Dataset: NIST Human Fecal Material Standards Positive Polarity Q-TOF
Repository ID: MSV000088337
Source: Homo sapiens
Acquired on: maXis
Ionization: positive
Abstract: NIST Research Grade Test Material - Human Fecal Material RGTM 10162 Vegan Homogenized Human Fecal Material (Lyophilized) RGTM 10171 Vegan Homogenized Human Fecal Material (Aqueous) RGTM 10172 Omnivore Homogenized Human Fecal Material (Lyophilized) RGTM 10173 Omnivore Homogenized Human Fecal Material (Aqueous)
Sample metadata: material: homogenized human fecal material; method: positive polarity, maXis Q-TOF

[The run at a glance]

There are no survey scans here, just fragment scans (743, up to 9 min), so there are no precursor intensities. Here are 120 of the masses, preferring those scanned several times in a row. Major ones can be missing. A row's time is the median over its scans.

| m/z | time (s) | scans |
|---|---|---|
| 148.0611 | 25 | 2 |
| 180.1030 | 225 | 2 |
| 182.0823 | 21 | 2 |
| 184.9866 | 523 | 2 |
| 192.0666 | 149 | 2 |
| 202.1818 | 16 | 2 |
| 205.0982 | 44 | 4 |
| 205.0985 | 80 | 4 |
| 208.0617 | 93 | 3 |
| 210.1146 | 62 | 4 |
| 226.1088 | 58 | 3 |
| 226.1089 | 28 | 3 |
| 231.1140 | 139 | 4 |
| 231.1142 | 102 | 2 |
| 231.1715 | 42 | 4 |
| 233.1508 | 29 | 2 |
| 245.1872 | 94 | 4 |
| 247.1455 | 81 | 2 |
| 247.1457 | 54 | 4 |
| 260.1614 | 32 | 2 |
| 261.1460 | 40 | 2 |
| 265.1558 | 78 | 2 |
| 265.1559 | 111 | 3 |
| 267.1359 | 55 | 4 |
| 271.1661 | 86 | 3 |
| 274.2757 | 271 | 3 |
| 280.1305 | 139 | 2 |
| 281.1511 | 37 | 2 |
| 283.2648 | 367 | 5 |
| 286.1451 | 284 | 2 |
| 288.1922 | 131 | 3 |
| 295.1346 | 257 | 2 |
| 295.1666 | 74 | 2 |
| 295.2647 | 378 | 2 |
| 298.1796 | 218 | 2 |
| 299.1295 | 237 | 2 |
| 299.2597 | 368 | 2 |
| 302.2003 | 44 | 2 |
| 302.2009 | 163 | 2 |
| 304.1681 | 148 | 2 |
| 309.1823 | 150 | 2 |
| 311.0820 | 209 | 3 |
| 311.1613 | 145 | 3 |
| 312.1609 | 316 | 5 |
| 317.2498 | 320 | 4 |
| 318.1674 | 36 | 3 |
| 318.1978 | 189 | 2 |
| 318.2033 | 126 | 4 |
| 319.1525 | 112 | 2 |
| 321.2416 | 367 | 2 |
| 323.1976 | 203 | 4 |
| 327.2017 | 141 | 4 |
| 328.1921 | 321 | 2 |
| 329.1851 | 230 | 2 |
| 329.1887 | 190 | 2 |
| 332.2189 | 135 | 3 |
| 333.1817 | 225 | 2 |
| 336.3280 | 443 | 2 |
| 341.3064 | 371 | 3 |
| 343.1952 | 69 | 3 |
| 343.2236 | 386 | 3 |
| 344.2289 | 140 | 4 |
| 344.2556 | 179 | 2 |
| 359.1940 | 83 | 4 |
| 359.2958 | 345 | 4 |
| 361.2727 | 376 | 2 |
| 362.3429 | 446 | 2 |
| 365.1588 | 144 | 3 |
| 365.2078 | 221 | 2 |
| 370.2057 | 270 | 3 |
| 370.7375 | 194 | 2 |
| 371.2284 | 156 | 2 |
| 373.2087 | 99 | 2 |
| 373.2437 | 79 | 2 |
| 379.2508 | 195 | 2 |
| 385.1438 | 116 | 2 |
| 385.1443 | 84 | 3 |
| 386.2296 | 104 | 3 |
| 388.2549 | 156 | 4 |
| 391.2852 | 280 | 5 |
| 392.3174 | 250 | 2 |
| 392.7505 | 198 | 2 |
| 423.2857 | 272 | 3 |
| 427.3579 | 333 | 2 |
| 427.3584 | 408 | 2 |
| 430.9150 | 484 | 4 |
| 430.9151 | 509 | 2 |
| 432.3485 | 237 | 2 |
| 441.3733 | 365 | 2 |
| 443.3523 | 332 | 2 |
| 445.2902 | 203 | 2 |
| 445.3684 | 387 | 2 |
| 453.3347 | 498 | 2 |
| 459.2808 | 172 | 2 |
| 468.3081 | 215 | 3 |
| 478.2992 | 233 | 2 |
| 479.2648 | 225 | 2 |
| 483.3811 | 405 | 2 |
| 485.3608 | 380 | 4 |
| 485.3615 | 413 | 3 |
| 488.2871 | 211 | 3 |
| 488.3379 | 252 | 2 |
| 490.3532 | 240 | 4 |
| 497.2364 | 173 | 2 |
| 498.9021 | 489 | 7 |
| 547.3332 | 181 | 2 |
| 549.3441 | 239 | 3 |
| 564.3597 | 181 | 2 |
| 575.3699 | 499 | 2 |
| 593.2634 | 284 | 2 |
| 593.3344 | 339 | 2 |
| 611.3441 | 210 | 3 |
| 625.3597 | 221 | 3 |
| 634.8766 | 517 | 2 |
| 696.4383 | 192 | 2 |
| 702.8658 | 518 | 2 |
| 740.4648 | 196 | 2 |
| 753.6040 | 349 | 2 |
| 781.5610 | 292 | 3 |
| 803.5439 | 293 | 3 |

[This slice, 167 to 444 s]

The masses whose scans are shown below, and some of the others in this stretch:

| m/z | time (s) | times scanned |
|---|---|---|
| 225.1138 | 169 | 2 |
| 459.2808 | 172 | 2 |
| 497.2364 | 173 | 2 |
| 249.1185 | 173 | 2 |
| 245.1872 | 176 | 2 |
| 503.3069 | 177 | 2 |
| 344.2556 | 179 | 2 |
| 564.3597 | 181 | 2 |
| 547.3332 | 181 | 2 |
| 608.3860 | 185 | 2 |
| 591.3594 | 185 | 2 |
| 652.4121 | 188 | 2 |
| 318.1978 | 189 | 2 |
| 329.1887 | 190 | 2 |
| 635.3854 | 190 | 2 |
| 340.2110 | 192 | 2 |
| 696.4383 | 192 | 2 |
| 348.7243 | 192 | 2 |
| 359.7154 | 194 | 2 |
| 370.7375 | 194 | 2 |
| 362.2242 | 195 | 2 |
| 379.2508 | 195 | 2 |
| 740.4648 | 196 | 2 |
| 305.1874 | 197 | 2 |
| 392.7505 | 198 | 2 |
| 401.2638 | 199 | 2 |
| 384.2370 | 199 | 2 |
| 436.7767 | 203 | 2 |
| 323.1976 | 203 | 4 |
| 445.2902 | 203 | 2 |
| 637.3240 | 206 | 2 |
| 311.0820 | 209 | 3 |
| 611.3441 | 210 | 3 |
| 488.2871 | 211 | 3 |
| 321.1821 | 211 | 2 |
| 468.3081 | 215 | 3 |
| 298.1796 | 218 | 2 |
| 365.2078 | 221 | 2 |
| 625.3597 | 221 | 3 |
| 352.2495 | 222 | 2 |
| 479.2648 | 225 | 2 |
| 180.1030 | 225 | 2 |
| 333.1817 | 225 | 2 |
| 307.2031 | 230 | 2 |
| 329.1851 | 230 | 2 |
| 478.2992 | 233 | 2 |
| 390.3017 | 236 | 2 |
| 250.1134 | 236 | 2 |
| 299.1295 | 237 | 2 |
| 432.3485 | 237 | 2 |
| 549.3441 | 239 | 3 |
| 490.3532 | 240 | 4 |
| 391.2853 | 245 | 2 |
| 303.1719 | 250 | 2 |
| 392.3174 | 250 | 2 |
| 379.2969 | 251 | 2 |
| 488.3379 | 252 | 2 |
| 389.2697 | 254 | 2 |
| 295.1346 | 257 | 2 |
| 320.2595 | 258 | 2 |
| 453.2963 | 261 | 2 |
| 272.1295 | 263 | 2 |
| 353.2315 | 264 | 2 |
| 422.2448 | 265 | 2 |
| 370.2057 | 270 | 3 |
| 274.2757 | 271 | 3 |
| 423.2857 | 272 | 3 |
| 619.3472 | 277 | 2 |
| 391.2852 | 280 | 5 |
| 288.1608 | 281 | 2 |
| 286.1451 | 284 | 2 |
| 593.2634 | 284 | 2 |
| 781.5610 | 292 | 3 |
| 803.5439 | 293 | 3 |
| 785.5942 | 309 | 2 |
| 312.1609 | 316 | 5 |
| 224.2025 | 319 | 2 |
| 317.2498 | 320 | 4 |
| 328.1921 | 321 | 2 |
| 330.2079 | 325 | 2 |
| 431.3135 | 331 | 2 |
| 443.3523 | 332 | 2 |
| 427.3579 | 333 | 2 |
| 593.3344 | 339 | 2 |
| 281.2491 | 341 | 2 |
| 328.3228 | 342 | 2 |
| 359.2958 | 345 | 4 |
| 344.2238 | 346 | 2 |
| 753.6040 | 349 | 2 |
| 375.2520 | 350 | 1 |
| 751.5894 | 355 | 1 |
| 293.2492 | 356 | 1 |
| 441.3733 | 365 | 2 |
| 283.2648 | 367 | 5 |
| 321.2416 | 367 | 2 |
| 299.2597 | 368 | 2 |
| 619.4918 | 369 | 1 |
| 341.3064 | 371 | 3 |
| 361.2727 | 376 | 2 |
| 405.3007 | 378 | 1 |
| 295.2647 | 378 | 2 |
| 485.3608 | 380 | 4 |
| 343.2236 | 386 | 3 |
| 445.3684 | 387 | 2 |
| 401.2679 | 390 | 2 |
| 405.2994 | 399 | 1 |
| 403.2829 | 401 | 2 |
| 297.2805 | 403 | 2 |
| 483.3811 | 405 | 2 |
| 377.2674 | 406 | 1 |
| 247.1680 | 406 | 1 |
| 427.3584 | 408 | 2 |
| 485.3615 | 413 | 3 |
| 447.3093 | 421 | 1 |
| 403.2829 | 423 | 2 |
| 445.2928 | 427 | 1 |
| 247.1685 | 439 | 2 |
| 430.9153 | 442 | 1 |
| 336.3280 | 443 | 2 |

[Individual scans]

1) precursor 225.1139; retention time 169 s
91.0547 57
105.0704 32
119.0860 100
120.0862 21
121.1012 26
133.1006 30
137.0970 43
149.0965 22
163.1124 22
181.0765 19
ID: The ion is C12H17O4+. (p = 1.00).
Peak assignments:
91.0547: C7H7+ (C5H10O4 lost)
105.0704: C8H9+ (C4H8O4 lost)
119.0860: C9H11+ (C3H6O4 lost)
121.1012: C9H13+ (C3H4O4 lost)
133.1006: C10H13+ (C2H4O4 lost)
137.0970: C9H13O+ (C3H4O3 lost)
149.0965: C10H13O+ (C2H4O3 lost)
163.1124: C11H15O+ (CH2O3 lost)

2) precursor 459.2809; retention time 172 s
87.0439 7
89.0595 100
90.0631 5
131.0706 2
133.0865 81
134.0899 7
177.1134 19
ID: [M+H]+ of C20H42O11. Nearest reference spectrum decaethylene glycol, OCCOCCOCCOCCOCCOCCOCCOCCOCCOCCO; the fit is partial, so an isomer is as likely.
Peak assignments:
87.0439: C4H7O2+
89.0595: C4H9O2+
131.0706: C6H11O3+
133.0865: C6H13O3+
177.1134: C8H17O4+

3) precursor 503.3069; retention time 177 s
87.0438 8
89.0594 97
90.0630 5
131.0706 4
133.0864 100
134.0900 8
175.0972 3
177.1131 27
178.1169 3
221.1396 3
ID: Neutral formula C22H46O12 ([M+H]+); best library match undecaethylene glycol, SMILES OCCOCCOCCOCCOCCOCCOCCOCCOCCOCCOCCO.
Peak assignments:
87.0438: C4H7O2+
89.0594: C4H9O2+ (piece *CCOCCO)
131.0706: C6H11O3+
133.0864: C6H13O3+ (piece *CCOCCOCCO)
175.0972: C8H15O4+
177.1131: C8H17O4+ (piece *CCOCCOCCOCCO)
221.1396: C10H21O5+ (piece *CCOCCOCCOCCOCCO)

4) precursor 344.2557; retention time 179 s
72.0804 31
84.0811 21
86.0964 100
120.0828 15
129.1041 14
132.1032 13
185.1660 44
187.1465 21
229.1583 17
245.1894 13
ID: Ion C17H34N3O4+, likely [M+H]+ of C17H33N3O4; structure open. (p = 0.94).
Peak assignments:
72.0804: C4H10N+
84.0811: C5H10N+
86.0964: C5H12N+
129.1041: C6H13N2O+
132.1032: C6H14NO2+
185.1660: C10H21N2O+ (C7H13NO3 lost)
187.1465: C9H19N2O2+ (C8H15NO2 lost)
229.1583: C16H21O+

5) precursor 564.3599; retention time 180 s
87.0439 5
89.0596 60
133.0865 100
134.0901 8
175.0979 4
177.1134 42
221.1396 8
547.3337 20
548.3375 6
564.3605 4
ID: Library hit: dodecaethylene glycol; C24H50O13; [M+NH4]+; OCCOCCOCCOCCOCCOCCOCCOCCOCCOCCOCCOCCO.
Peak assignments:
87.0439: C4H7O2+
89.0596: C4H9O2+ (piece *CCOCCO)
133.0865: C6H13O3+ (piece *CCOCCOCCO)
175.0979: C8H15O4+
177.1134: C8H17O4+ (piece *CCOCCOCCOCCO)
221.1396: C10H21O5+ (piece *CCOCCOCCOCCOCCO)
547.3337: C24H51O13+ (NH3 lost)
564.3605: precursor

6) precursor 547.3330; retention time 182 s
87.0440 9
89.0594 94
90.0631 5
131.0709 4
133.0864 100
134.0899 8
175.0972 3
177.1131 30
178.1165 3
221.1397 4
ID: Appears at about the same time as scan 5, and together they fit one molecule, C24H50O13, as [M+NH4]+ there and [M+H]+ here. [M+H]+ of C24H50O13, probably dodecaethylene glycol, OCCOCCOCCOCCOCCOCCOCCOCCOCCOCCOCCOCCO. (p = 0.83). Class: Organooxygen compounds.
Chance of each structure for C24H50O13 [M+H]+:
dodecaethylene glycol, OCCOCCOCCOCCOCCOCCOCCOCCOCCOCCOCCOCCO 0.83
none of these 0.17
Peak assignments:
87.0440: C4H7O2+
89.0594: C4H9O2+ (piece *CCOCCO)
133.0864: C6H13O3+ (piece *CCOCCOCCO)
177.1131: C8H17O4+ (piece *CCOCCOCCOCCO)

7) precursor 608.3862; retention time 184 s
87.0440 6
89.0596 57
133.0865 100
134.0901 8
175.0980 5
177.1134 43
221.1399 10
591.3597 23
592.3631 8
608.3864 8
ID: [M+NH4]+ of C26H54O14. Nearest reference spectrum HO-PEG13-OH, OCCOCCOCCOCCOCCOCCOCCOCCOCCOCCOCCOCCOCCO; the fit is partial, so an isomer is as likely.
Peak assignments:
87.0440: C4H7O2+
89.0596: C4H9O2+
133.0865: C6H13O3+
177.1134: C8H17O4+
221.1399: C10H21O5+
608.3864: precursor

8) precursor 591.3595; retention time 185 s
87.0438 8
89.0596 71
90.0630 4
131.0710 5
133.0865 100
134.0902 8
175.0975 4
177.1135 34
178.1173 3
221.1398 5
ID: Comes out with scan 7, and together they fit one molecule, C26H54O14, as [M+NH4]+ there and [M+H]+ here. Neutral formula C26H54O14 ([M+H]+); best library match HO-PEG13-OH, SMILES OCCOCCOCCOCCOCCOCCOCCOCCOCCOCCOCCOCCOCCO.
Peak assignments:
87.0438: C4H7O2+
89.0596: C4H9O2+ (piece *CCOCCO)
131.0710: C6H11O3+
133.0865: C6H13O3+ (piece *CCOCCOCCO)
175.0975: C8H15O4+
177.1135: C8H17O4+ (piece *CCOCCOCCOCCO)
221.1398: C10H21O5+ (piece *CCOCCOCCOCCOCCO)

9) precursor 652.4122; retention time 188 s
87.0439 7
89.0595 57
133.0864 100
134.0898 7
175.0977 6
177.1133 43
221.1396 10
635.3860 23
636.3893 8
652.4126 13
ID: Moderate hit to HO-PEG14-OH, OCCOCCOCCOCCOCCOCCOCCOCCOCCOCCOCCOCCOCCOCCO; C28H58O15 as [M+NH4]+. The formula is firmer than the structure.
Peak assignments:
87.0439: C4H7O2+
89.0595: C4H9O2+
133.0864: C6H13O3+
175.0977: C8H15O4+
177.1133: C8H17O4+
221.1396: C10H21O5+
635.3860: C28H59O15+ (NH3 lost)
652.4126: precursor

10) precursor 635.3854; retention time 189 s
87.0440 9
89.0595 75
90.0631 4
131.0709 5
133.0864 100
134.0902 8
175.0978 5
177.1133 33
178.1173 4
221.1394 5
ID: Comes out with scan 9, and together they fit one molecule, C28H58O15, as [M+NH4]+ there and [M+H]+ here. [M+H]+ of C28H58O15, probably HO-PEG14-OH, OCCOCCOCCOCCOCCOCCOCCOCCOCCOCCOCCOCCOCCOCCO. (p = 0.81).
Chance of each structure for C28H58O15 [M+H]+:
HO-PEG14-OH, OCCOCCOCCOCCOCCOCCOCCOCCOCCOCCOCCOCCOCCOCCO 0.81
none of these 0.19
Peak assignments:
87.0440: C4H7O2+
89.0595: C4H9O2+ (piece *CCOCCO)
131.0709: C6H11O3+
133.0864: C6H13O3+ (piece *CCOCCOCCO)
175.0978: C8H15O4+
177.1133: C8H17O4+ (piece *CCOCCOCCOCCO)
221.1394: C10H21O5+ (piece *CCOCCOCCOCCOCCO)

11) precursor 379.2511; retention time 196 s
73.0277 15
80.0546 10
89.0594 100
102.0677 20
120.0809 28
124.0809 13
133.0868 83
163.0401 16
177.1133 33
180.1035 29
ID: Best formula C22H34O5 as [M+H]+; not identified further.
Peak assignments:
73.0277: C3H5O2+
163.0401: C9H7O3+

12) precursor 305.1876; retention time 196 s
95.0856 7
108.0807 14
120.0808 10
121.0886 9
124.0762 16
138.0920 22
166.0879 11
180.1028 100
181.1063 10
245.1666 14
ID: The ion is C17H25N2O3+. (p = 0.98).
Peak assignments:
95.0856: C7H11+
108.0807: C7H10N+ (C10H15NO3 lost)
120.0808: C8H10N+ (C9H15NO3 lost)
124.0762: C7H10NO+ (C10H15NO2 lost)
138.0920: C8H12NO+ (C9H13NO2 lost)
166.0879: C9H12NO2+ (C8H13NO lost)
180.1028: C10H14NO2+ (C7H11NO lost)
245.1666: C15H21N2O+ (C2H4O2 lost)

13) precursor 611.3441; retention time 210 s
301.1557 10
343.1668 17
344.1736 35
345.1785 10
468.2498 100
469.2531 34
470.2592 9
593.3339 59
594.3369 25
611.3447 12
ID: Ion C33H47N4O7+, likely [M+H]+ of C33H46N4O7; structure open. (p = 0.99).
Chance of each structure for C33H46N4O7 [M+H]+:
CCC1C(C=C2NC(Cc3[nH]c(CC4NC(=O)C(C(C)O)=C4C)c(C)c3CCC(=O)O)=C(CCC(=O)O)C2C)NC(=O)C1C 0.06
CC=C1C(O)NC(Cc2[nH]c(C=c3[nH]c(=C(O)C4NC(=O)C(C)C4CC)c(C)c3CCC(=O)O)c(CCC(=O)O)c2C)C1C 0.06
none of these 0.88
Peak assignments:
301.1557: C17H21N2O3+
593.3339: C33H45N4O6+ (H2O lost)
611.3447: precursor

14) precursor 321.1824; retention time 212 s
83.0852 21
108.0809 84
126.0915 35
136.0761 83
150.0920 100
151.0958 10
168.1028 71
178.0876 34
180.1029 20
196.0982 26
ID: Ion C17H25N2O4+, likely [M+H]+ of C17H24N2O4; structure open. (p = 0.91).
Peak assignments:
83.0852: C6H11+
108.0809: C7H10N+
126.0915: C7H12NO+ (C10H13NO3 lost)
136.0761: C8H10NO+ (C9H15NO3 lost)
150.0920: C9H12NO+ (C8H13NO3 lost)
168.1028: C9H14NO2+ (C8H11NO2 lost)
178.0876: C10H12NO2+ (C7H13NO2 lost)
180.1029: C10H14NO2+ (C7H11NO2 lost)
196.0982: C10H14NO3+ (C7H11NO lost)

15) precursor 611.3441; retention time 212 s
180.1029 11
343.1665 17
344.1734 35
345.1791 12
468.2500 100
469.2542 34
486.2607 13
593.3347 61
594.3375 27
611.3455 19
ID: Ion C33H47N4O7+, likely [M+H]+ of C33H46N4O7; structure open. (p = 0.99).
Chance of each structure for C33H46N4O7 [M+H]+:
CCC1C(C=C2NC(Cc3[nH]c(CC4NC(=O)C(C(C)O)=C4C)c(C)c3CCC(=O)O)=C(CCC(=O)O)C2C)NC(=O)C1C 0.06
CC=C1C(O)NC(Cc2[nH]c(C=c3[nH]c(=C(O)C4NC(=O)C(C)C4CC)c(C)c3CCC(=O)O)c(CCC(=O)O)c2C)C1C 0.06
none of these 0.88
Peak assignments:
180.1029: C10H14NO2+
593.3347: C33H45N4O6+ (H2O lost)
611.3455: precursor

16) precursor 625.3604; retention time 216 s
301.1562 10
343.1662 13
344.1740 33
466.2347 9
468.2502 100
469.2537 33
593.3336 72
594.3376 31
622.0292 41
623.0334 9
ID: Ion C34H49N4O7+, likely [M+H]+ of C34H48N4O7; structure open. (p = 0.94).
Peak assignments:
343.1662: C19H23N2O4+
593.3336: C33H45N4O6+ (CH4O lost)

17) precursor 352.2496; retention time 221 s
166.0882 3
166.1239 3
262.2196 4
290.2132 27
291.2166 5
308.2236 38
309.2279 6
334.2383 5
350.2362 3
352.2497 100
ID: The ion is C20H34NO4+. (p = 0.99).
Peak assignments:
166.0882: C9H12NO2+ (C11H22O2 lost)
166.1239: C10H16NO+ (C10H18O3 lost)
262.2196: C17H28NO+ (C3H6O3 lost)
290.2132: C18H28NO2+ (C2H6O2 lost)
308.2236: C18H30NO3+ (C2H4O lost)
334.2383: C20H32NO3+ (H2O lost)
352.2497: precursor

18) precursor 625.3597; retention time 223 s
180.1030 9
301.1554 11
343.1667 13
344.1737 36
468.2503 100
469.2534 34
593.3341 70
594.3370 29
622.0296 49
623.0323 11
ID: Ion C34H49N4O7+, likely [M+H]+ of C34H48N4O7; structure open. (p = 0.94).
Peak assignments:
180.1030: C10H14NO2+
301.1554: C17H21N2O3+
593.3341: C33H45N4O6+ (CH4O lost)

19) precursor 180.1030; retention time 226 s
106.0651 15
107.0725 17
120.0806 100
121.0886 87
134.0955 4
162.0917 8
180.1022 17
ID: The ion is C10H14NO2+. (p = 1.00).
Peak assignments:
106.0651: C7H8N+ (C3H6O2 lost)
120.0806: C8H10N+ (C2H4O2 lost)
162.0917: C10H12NO+ (H2O lost)
180.1022: precursor

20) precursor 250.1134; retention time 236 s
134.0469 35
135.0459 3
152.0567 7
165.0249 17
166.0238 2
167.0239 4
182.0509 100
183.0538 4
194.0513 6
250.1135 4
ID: Ion C11H16N5S+, likely [M+H]+ of C11H15N5S; structure open. (p = 0.98).
Chance of each structure for C11H15N5S [M+H]+:
N-(3-methylbut-2-enyl)-2-methylsulfanyl-7H-purin-6-amine, CSc1nc(NCC=C(C)C)c2[nH]cnc2n1 0.34
none of these 0.66
Peak assignments:
134.0469: C5H4N5+ (C6H12S lost)
165.0249: C6H5N4S+ (C5H11N lost)
182.0509: C6H8N5S+ (C5H8 lost)
194.0513: C7H8N5S+ (C4H8 lost)
250.1135: precursor

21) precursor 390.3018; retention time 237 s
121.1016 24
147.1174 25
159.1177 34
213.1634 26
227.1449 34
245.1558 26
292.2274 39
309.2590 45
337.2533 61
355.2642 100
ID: The ion is C24H40NO3+. Possibly formed in the source. (p = 0.98).
Peak assignments:
121.1016: C9H13+
147.1174: C11H15+
159.1177: C12H15+
213.1634: C16H21+ (C8H19NO3 lost)
245.1558: C16H21O2+ (C8H19NO lost)
292.2274: C18H30NO2+ (C6H10O lost)
309.2590: C23H33+
337.2533: C24H33O+ (2 H2O + NH3 lost)
355.2642: C24H35O2+ (H2O + NH3 lost)

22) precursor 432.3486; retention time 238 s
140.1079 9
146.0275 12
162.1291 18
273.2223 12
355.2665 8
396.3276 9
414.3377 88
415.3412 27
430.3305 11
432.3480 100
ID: Ion C27H46NO3+, likely [M+H]+ of C27H45NO3; structure open. (p = 0.92). Class: Steroids and steroid derivatives.
Peak assignments:
140.1079: C8H14NO+
162.1291: C11H16N+
273.2223: C19H29O+ (C8H17NO2 lost)
355.2665: C24H35O2+
396.3276: C27H42NO+ (2 H2O lost)
414.3377: C27H44NO2+ (H2O lost)
432.3480: precursor

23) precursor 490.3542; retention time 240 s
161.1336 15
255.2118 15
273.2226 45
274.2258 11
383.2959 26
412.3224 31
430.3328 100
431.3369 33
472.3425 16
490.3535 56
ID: Ion C29H48NO5+, likely [M+H]+ of C29H47NO5; structure open. (p = 0.94).
Chance of each structure for C29H47NO5 [M+H]+:
CC(=O)OC1CC(CO)CNC12OC1CC3C4CCC5CC(O)CCC5(C)C4CCC3(C)C1C2C (in silico) 0.15
CC(=O)OC1CCC2(C)C(CCC3C2CCC2(C)C3CC3OC4(NCC(CO)CC4O)C(C)C32)C1 (in silico) 0.03
none of these 0.82
Peak assignments:
161.1336: C12H17+
255.2118: C19H27+
273.2226: C19H29O+
383.2959: C26H39O2+ (C3H9NO3 lost)
412.3224: C27H42NO2+ (C2H6O3 lost)
430.3328: C27H44NO3+ (C2H4O2 lost)
472.3425: C29H46NO4+ (H2O lost)
490.3535: precursor

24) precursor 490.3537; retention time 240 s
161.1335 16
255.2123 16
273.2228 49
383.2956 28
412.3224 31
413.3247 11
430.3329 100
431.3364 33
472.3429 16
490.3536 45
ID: Ion C29H48NO5+, likely [M+H]+ of C29H47NO5; structure open. (p = 0.94). Class: Steroids and steroid derivatives.
Chance of each structure for C29H47NO5 [M+H]+:
CC(=O)OC1CC(CO)CNC12OC1CC3C4CCC5CC(O)CCC5(C)C4CCC3(C)C1C2C (in silico) 0.15
CC(=O)OC1CCC2(C)C(CCC3C2CCC2(C)C3CC3OC4(NCC(CO)CC4O)C(C)C32)C1 (in silico) 0.03
none of these 0.82
Peak assignments:
161.1335: C12H17+
255.2123: C19H27+
273.2228: C19H29O+
383.2956: C26H39O2+ (C3H9NO3 lost)
412.3224: C27H42NO2+ (C2H6O3 lost)
430.3329: C27H44NO3+ (C2H4O2 lost)
472.3429: C29H46NO4+ (H2O lost)
490.3536: precursor

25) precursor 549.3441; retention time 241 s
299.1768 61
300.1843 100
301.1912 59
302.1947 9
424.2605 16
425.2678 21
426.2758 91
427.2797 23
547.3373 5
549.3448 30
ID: Ion C32H45N4O4+, likely [M+H]+ of C32H44N4O4; structure open. (p = 0.95). Class: Tetrapyrroles and derivatives.
Peak assignments:
299.1768: C18H23N2O2+
301.1912: C18H25N2O2+
425.2678: C27H37O4+ (C5H8N4 lost)
549.3448: precursor

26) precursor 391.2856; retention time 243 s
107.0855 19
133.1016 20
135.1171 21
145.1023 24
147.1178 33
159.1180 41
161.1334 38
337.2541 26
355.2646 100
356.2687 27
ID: Ion C24H39O4+, likely [M+H-H2O]+ of C24H40O5; structure open. (p = 0.96).
Chance of each structure:
3alpha,12alpha-Dihydroxy-5beta-chol-8-en-24-oic Acid, CC(CCC(=O)O)C1CCC2C3=C(CC(O)C21C)C1(C)CCC(O)CC1CC3 as [M+H]+ 0.16
cholic acid, CC(CCC(=O)O)C1CCC2C3C(O)CC4CC(O)CCC4(C)C3CC(O)C12C as [M+H-H2O]+ 0.10
avicholic acid, CC(CCC(=O)O)C1C(O)CC2C3C(O)CC4CC(O)CCC4(C)C3CCC21C as [M+H-H2O]+ 0.03
none of these 0.71
Peak assignments:
107.0855: C8H11+
133.1016: C10H13+
135.1171: C10H15+
145.1023: C11H13+
147.1178: C11H15+
159.1180: C12H15+
161.1334: C12H17+
337.2541: C24H33O+ (3 H2O lost)
355.2646: C24H35O2+ (2 H2O lost)

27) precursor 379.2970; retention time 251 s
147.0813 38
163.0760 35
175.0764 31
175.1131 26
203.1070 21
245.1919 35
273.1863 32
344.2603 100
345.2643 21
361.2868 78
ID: Ion C22H39N2O3+, likely [M+H]+ of C22H38N2O3; structure open. (p = 0.77).
Peak assignments:
147.0813: C10H11O+
163.0760: C10H11O2+
175.0764: C11H11O2+
175.1131: C12H15O+
203.1070: C13H15O2+
245.1919: C17H25O+ (C5H14N2O2 lost)
344.2603: C22H34NO2+ (H2O + NH3 lost)
361.2868: C22H37N2O2+ (H2O lost)

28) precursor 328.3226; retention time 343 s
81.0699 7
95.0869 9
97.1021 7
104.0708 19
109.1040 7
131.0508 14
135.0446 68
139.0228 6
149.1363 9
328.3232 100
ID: Ion formula probably C20H42NO2+.

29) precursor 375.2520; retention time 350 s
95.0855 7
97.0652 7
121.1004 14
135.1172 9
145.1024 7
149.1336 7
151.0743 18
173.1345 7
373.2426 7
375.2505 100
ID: Ion formula probably C21H36NaO4+. Another ion of the same compound would help confirm this. (p = 0.75).
Peak assignments:
95.0855: C7H11+
97.0652: C6H9O+
135.1172: C10H15+
145.1024: C11H13+
149.1336: C11H17+
173.1345: C13H17+
375.2505: precursor

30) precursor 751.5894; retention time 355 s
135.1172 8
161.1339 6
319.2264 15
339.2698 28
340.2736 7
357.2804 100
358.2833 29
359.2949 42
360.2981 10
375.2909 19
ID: Ion C48H79O6+, likely [M+H]+ of C48H78O6; structure open. (p = 0.82).
Chance of each structure for C48H78O6 [M+H]+:
CC(CCC(=O)O)C1CCC2C3CCC4CC(OC(=O)CCC(C)C5CCC6C7CC(O)C8CC(O)CCC8(C)C7CCC56C)CCC4(C)C3CCC12C 0.12
CC(CCC(=O)OC1CCC2(C)C(CCC3C2CC(O)C2(C)C(C(C)CCC(=O)O)CCC32)C1)C1CCC2C3CCC4CC(O)CCC4(C)C3CCC12C 0.09
CC(CCC(=O)O)C1CCC2C3CCC4CC(OC(=O)CCC(C)C5CCC6C7CCC8CC(O)CCC8(C)C7CC(O)C56C)CCC4(C)C3CCC12C 0.08
CC(CCC(=O)OC1CCC2(C)C(C1)CC(O)C1C2CCC2(C)C(C(C)CCC(=O)O)CCC12)C1CCC2C3CCC4CC(O)CCC4(C)C3CCC12C (in silico) 0.06
CC(CCC(=O)O)C1CCC2C3CCC4CC(OC(=O)CCC(C)C5CCC6C7C(O)CC8CC(O)CCC8(C)C7CCC56C)CCC4(C)C3CCC12C 0.05
none of these 0.60
Peak assignments:
135.1172: C10H15+
161.1339: C12H17+
319.2264: C20H31O3+
339.2698: C24H35O+
357.2804: C24H37O2+
359.2949: C24H39O2+
375.2909: C24H39O3+

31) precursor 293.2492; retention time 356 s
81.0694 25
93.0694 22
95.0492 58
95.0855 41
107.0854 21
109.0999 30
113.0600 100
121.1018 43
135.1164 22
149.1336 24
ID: Ion C19H33O2+, likely [M+H]+ of C19H32O2; structure open. (p = 0.72).
Peak assignments:
81.0694: C6H9+
93.0694: C7H9+
95.0492: C6H7O+ (C13H26O lost)
95.0855: C7H11+ (C12H22O2 lost)
107.0854: C8H11+ (C11H22O2 lost)
109.0999: C8H13+ (C11H20O2 lost)
113.0600: C6H9O2+ (C13H24 lost)
121.1018: C9H13+ (C10H20O2 lost)
135.1164: C10H15+ (C9H18O2 lost)
149.1336: C11H17+ (C8H16O2 lost)

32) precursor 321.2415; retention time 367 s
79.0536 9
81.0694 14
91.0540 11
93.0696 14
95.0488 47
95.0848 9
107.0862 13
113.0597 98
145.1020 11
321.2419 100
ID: [M+Na]+ of C18H34O3; best candidate, uncertain: 10-Oxooctadecanoic acid, CCCCCCCCC(=O)CCCCCCCCC(=O)O. (p = 0.59). Class: Fatty Acyls. Another ion of the same compound would help confirm this.
Peak assignments:
81.0694: C6H9+
91.0540: C7H7+
93.0696: C7H9+
95.0488: C6H7O+
107.0862: C8H11+
113.0597: C6H9O2+
145.1020: C11H13+
321.2419: precursor

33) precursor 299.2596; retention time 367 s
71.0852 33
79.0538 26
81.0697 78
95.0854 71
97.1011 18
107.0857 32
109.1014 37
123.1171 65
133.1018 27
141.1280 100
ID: Comes out with scan 32, and together they fit one molecule, C18H34O3, as [M+Na]+ there and [M+H]+ here. [M+H]+ of C18H34O3; best candidate, uncertain: 10-Oxooctadecanoic acid, CCCCCCCCC(=O)CCCCCCCCC(=O)O. (p = 0.65).
Chance of each structure for C18H34O3 [M+H]+:
10-Oxooctadecanoic acid, CCCCCCCCC(=O)CCCCCCCCC(=O)O 0.65
none of these 0.35
Peak assignments:
71.0852: C5H11+
79.0538: C6H7+
81.0697: C6H9+
95.0854: C7H11+
97.1011: C7H13+
107.0857: C8H11+
109.1014: C8H13+ (C10H22O3 lost)
123.1171: C9H15+ (C9H20O3 lost)
133.1018: C10H13+
141.1280: C9H17O+ (C9H18O2 lost)

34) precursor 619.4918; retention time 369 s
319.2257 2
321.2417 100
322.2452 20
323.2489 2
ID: Comes out with scan 32, and the two masses fit one molecule, C18H34O3, as [M+Na]+ there and [2M+Na]+ here. The ion is then C36H68NaO6+.

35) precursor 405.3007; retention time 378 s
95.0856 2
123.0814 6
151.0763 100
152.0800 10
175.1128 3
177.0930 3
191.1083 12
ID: Likely 11'-Carboxy-gamma-chromanol, Cc1c(O)cc2c(c1C)OC(C)(CCCC(C)CCCC(C)CCC(=O)O)CC2 or a close isomer (C25H40O4, [M+H]+). (p = 0.70).
Peak assignments:
123.0814: C8H11O+
151.0763: C9H11O2+
191.1083: C12H15O2+

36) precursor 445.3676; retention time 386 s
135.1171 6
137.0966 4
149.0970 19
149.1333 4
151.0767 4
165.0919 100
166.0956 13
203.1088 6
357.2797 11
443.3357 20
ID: Ion C29H49O3+, likely [M+H]+ of C29H48O3; structure open. (p = 0.74).
Chance of each structure for C29H48O3 [M+H]+:
Cc1c(C)c2c(c(C)c1O)CC(=O)C(C)(CCCC(C)CCCC(C)CCCC(C)C)O2 0.06
Cc1c(C)c2c(c(C)c1O)CCC(C)(CCCC(C)CCCC(C)CCCC(C)C=O)O2 (in silico) 0.03
Cc1c(C)c2c(c(C)c1O)CCC(C)(C(=O)CCC(C)CCCC(C)CCCC(C)C)O2 (in silico) 0.03
none of these 0.88
Peak assignments:
135.1171: C10H15+
137.0966: C9H13O+
149.0970: C10H13O+
149.1333: C11H17+
151.0767: C9H11O2+
165.0919: C10H13O2+
203.1088: C13H15O2+
357.2797: C24H37O2+ (C5H12O lost)

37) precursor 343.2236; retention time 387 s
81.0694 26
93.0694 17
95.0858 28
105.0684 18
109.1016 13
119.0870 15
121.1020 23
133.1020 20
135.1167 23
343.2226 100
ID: Candidate ion formulas, none certain: C17H31N2O5+, score 0.25. Small ions: 133.1020 C10H13+, 121.1020 C9H13+.

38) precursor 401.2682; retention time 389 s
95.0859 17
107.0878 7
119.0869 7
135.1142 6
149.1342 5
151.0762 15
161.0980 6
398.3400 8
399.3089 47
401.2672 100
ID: Ion formula probably C23H38NaO4+. Another ion of the same compound would help confirm this.

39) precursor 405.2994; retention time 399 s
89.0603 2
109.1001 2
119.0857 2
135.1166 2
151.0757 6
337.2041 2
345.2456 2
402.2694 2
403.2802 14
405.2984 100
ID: Candidate ion formulas, none certain: C20H41N2O6+, score 0.08. Small ions: 89.0603 C4H9O2+.

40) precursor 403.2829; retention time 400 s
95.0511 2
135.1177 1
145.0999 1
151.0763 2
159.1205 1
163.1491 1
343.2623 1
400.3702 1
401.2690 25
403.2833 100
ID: Ion formula probably C23H40NaO4+. A better scan would help confirm this.

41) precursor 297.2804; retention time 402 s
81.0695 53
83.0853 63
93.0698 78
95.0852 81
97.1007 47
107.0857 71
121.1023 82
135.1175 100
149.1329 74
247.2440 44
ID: Ion C19H37O2+, likely [M+H]+ of C19H36O2; structure open. (p = 0.83).
Peak assignments:
81.0695: C6H9+
83.0853: C6H11+
93.0698: C7H9+
95.0852: C7H11+
97.1007: C7H13+
107.0857: C8H11+
121.1023: C9H13+
135.1175: C10H15+
149.1329: C11H17+
247.2440: C18H31+

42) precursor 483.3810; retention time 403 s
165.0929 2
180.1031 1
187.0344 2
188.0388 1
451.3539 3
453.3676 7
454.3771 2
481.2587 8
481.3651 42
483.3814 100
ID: Ion formula probably C30H52NaO3+. A better scan would help confirm this.

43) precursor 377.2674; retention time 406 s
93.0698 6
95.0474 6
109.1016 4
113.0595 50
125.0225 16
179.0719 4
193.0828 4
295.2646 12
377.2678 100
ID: Ion C21H38NaO4+, likely [M+Na]+ of C21H38O4; structure open. A better scan would help confirm this. (p = 0.72).
Chance of each structure for C21H38O4 [M+Na]+:
Persenone B, CCCCCCCCCCCCCC=CC(=O)CC(O)COC(C)=O 0.39
none of these 0.61
Peak assignments:
93.0698: C7H9+
95.0474: C4H8NaO+
109.1016: C8H13+
113.0595: C6H9O2+
193.0828: C9H14NaO3+ (C12H24O lost)
377.2678: precursor

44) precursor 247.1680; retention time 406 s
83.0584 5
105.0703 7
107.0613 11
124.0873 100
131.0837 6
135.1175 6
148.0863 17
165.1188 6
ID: Ion formula probably C16H23O2+. (p = 0.54).
Peak assignments:
105.0703: C8H9+ (C8H14O2 lost)
135.1175: C10H15+ (C6H8O2 lost)

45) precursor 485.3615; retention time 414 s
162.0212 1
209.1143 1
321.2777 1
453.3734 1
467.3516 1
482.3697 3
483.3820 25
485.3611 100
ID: Ion formula probably C29H50NaO4+. Another ion of the same compound would help confirm this.

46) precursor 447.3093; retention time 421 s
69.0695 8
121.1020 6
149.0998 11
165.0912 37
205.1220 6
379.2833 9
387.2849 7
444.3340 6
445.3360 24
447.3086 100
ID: Mass differences fit C2H4O2 to 387.2849. Small ions: 121.1020 C9H13+, 69.0695 C5H9+.

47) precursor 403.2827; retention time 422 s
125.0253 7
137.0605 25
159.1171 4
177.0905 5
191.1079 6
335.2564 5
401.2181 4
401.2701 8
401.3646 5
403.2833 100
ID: Ion C23H40NaO4+, likely [M+Na]+ of C23H40O4; structure open. A better scan would help confirm this. (p = 0.80).
Chance of each structure for C23H40O4 [M+Na]+:
[(5E,12Z)-2-hydroxy-4-oxohenicosa-5,12-dienyl] acetate, CCCCCCCCC=CCCCCCC=CC(=O)CC(O)COC(C)=O 0.16
none of these 0.84
Peak assignments:
125.0253: C6H5O3+
137.0605: C8H9O2+
159.1171: C12H15+
191.1079: C12H15O2+
403.2833: precursor

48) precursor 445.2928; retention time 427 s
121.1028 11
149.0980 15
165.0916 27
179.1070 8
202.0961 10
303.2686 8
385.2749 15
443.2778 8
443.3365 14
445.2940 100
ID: Ion C25H42NaO5+, likely [M+Na]+ of C25H42O5; structure open. A better scan would help confirm this. (p = 0.92).
Peak assignments:
121.1028: C9H13+
149.0980: C10H13O+
165.0916: C10H13O2+
179.1070: C11H15O2+
445.2940: precursor

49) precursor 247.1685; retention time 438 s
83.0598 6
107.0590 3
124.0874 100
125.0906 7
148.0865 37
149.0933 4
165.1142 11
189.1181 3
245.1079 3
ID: Ion formula probably C12H19N6+. (p = 0.74).
Peak assignments:
83.0598: C4H7N2+ (C8H12N4 lost)
124.0874: C6H10N3+ (C6H9N3 lost)
148.0865: C8H10N3+ (C4H9N3 lost)
165.1142: C8H13N4+ (C4H6N2 lost)

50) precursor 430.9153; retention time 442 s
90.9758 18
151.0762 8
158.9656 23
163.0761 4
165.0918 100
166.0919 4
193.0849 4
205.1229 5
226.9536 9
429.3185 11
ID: Likely salt cluster ion. (p = 0.85)

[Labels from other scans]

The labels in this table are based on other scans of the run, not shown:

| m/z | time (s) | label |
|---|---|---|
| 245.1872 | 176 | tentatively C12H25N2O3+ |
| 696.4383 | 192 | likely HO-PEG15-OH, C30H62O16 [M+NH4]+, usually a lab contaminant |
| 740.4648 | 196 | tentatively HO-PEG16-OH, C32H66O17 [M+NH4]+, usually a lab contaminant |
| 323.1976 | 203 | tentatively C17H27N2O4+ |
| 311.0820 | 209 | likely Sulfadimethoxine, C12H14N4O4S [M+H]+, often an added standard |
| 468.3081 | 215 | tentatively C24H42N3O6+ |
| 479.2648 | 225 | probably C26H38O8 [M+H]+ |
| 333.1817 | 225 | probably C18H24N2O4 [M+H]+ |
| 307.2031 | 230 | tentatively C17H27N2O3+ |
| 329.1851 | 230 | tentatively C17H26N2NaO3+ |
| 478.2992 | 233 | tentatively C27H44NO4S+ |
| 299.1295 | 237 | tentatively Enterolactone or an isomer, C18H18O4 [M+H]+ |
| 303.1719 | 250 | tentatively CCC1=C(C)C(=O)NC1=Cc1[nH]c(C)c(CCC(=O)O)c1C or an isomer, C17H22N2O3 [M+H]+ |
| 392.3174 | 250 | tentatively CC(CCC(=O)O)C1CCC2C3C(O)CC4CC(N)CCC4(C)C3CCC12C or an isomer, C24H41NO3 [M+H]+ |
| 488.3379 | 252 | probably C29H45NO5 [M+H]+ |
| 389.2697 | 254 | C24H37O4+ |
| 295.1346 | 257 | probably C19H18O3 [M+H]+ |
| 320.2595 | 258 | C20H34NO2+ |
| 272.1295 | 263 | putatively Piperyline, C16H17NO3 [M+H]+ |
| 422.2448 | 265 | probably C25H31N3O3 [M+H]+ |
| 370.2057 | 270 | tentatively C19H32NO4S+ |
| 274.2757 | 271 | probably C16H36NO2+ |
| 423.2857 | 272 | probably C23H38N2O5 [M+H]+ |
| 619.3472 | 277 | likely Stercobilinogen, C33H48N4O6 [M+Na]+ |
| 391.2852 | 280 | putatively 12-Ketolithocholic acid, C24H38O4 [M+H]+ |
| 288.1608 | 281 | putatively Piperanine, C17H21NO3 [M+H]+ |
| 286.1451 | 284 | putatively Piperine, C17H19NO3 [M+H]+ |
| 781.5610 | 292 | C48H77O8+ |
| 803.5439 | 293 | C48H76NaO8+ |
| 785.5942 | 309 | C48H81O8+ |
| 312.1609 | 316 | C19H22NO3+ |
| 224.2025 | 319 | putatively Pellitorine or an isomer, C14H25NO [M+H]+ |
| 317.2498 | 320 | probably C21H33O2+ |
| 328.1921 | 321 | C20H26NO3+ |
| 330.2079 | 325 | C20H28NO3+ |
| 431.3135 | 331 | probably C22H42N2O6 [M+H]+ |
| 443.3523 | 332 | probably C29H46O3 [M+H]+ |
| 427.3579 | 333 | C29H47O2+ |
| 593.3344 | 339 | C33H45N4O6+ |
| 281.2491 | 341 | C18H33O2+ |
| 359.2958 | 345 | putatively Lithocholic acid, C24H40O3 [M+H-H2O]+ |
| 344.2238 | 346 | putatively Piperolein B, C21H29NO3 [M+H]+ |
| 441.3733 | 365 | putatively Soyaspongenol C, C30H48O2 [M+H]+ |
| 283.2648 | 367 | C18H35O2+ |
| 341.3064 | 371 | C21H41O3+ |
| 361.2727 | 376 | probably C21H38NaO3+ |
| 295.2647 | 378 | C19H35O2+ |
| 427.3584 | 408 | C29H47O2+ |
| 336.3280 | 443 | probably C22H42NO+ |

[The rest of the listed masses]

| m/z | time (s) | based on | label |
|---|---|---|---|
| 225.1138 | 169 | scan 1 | C12H17O4+ |
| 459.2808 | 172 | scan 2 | tentatively decaethylene glycol or an isomer, C20H42O11 [M+H]+, usually a lab contaminant |
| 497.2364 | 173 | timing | probably [M+K]+ of the molecule that gives 459.2808 (tentatively decaethylene glycol or an isomer), usually a lab contaminant |
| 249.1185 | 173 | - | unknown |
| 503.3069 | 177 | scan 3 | putatively undecaethylene glycol, C22H46O12 [M+H]+, usually a lab contaminant |
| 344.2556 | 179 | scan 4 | probably C17H33N3O4 [M+H]+ |
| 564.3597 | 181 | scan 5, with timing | probably [M+NH4]+ of the molecule that gives 547.3332 (likely dodecaethylene glycol), usually a lab contaminant |
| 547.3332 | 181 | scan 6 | likely dodecaethylene glycol, C24H50O13 [M+H]+, usually a lab contaminant |
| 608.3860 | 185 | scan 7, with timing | probably [M+NH4]+ of the molecule that gives 591.3594 (putatively HO-PEG13-OH), usually a lab contaminant |
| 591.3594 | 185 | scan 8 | putatively HO-PEG13-OH, C26H54O14 [M+H]+, usually a lab contaminant |
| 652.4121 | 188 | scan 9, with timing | probably [M+NH4]+ of the molecule that gives 635.3854 (likely HO-PEG14-OH), usually a lab contaminant |
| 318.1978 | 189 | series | probably a PEG-type polymer or detergent, in a series with steps of C2H4O |
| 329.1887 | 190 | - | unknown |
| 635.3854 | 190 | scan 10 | likely HO-PEG14-OH, C28H58O15 [M+H]+, usually a lab contaminant |
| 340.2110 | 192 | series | probably a PEG-type polymer or detergent, in a series with steps of C2H4O |
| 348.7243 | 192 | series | probably a PEG-type polymer or detergent, in a series with steps of C2H4O |
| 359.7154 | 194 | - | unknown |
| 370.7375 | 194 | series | probably a PEG-type polymer or detergent, in a series with steps of C2H4O |
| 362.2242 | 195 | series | probably a PEG-type polymer or detergent, in a series with steps of C2H4O |
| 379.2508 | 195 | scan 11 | probably C22H34O5 [M+H]+, in a PEG-type series, so probably a contaminant |
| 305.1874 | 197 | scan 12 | C17H25N2O3+ |
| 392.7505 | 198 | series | probably a PEG-type polymer or detergent, in a series with steps of C2H4O |
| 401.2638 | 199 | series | probably a PEG-type polymer or detergent, in a series with steps of C2H4O |
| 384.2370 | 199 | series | probably a PEG-type polymer or detergent, in a series with steps of C2H4O |
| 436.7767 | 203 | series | probably a PEG-type polymer or detergent, in a series with steps of C2H4O |
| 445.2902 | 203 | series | probably a PEG-type polymer or detergent, in a series with steps of C2H4O |
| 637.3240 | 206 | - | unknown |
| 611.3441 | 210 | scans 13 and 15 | probably C33H46N4O7 [M+H]+ |
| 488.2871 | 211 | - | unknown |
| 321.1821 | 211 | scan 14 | probably C17H24N2O4 [M+H]+ |
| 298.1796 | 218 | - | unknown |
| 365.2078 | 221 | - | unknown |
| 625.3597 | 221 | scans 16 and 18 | probably C34H48N4O7 [M+H]+ |
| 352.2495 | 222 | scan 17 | C20H34NO4+ |
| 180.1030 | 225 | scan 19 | C10H14NO2+ |
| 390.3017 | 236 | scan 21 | C24H40NO3+ |
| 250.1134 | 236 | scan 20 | probably C11H15N5S [M+H]+ |
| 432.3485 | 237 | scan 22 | probably C27H45NO3 [M+H]+ |
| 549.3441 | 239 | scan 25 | probably C32H44N4O4 [M+H]+ |
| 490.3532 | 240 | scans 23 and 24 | probably C29H47NO5 [M+H]+ |
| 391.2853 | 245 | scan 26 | probably C24H40O5 [M+H-H2O]+ |
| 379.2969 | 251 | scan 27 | probably C22H38N2O3 [M+H]+ |
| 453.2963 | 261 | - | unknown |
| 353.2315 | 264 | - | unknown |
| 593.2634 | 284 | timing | probably [2M+Na]+ of the molecule that gives 286.1451 (putatively Piperine) |
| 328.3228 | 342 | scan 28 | tentatively C20H42NO2+ |
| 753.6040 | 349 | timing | probably [2M+H]+ of the molecule that gives 359.2958 (putatively Lithocholic acid) |
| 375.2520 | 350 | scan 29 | tentatively C21H36NaO4+ |
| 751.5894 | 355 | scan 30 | probably C48H78O6 [M+H]+ |
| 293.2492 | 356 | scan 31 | probably C19H32O2 [M+H]+ |
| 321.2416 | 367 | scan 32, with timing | probably [M+Na]+ of the molecule that gives 299.2597 (tentatively 10-Oxooctadecanoic acid) |
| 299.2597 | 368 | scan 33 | tentatively 10-Oxooctadecanoic acid, C18H34O3 [M+H]+ |
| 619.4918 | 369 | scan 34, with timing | probably [2M+Na]+ of the molecule that gives 299.2597 (tentatively 10-Oxooctadecanoic acid) |
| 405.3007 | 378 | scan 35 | likely 11'-Carboxy-gamma-chromanol or an isomer, C25H40O4 [M+H]+ |
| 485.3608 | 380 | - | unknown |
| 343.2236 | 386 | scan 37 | unknown |
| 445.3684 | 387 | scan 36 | probably C29H48O3 [M+H]+ |
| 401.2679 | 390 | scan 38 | tentatively C23H38NaO4+ |
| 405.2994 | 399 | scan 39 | unknown |
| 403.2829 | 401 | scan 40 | tentatively C23H40NaO4+ |
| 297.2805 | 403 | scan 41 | probably C19H36O2 [M+H]+ |
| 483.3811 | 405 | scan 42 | tentatively C30H52NaO3+ |
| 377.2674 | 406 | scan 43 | probably C21H38O4 [M+Na]+ |
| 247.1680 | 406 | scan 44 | tentatively C16H23O2+ |
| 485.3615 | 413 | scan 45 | tentatively C29H50NaO4+ |
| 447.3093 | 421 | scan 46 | unknown |
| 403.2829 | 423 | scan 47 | probably C23H40O4 [M+Na]+ |
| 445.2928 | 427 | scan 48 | probably C25H42O5 [M+Na]+ |
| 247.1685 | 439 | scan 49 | tentatively C12H19N6+ |
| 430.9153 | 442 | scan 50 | probably a salt cluster ion |

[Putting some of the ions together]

- At 172 s, 2 masses probably come from one molecule, tentatively decaethylene glycol or an isomer (C20H42O11), usually a lab contaminant: 459.2808 [M+H]+ and 497.2364 [M+K]+.
- At 181 s, 2 masses probably come from one molecule, likely dodecaethylene glycol (C24H50O13), usually a lab contaminant: 547.3332 [M+H]+ and 564.3597 [M+NH4]+.
- At 185 s, 2 masses probably come from one molecule, putatively HO-PEG13-OH (C26H54O14), usually a lab contaminant: 591.3594 [M+H]+ and 608.3860 [M+NH4]+.
- At 190 s, 2 masses probably come from one molecule, likely HO-PEG14-OH (C28H58O15), usually a lab contaminant: 635.3854 [M+H]+ and 652.4121 [M+NH4]+.
- At 284 s, 2 masses probably come from one molecule, putatively Piperine (C17H19NO3): 286.1451 [M+H]+ and 593.2634 [2M+Na]+.
- At 345 s, 2 masses probably come from one molecule, putatively Lithocholic acid (C24H40O3): 359.2958 [M+H-H2O]+ and 753.6040 [2M+H]+.
- At 368 s, 3 masses probably come from one molecule, tentatively 10-Oxooctadecanoic acid (C18H34O3): 299.2597 [M+H]+, 321.2416 [M+Na]+ and 619.4918 [2M+Na]+.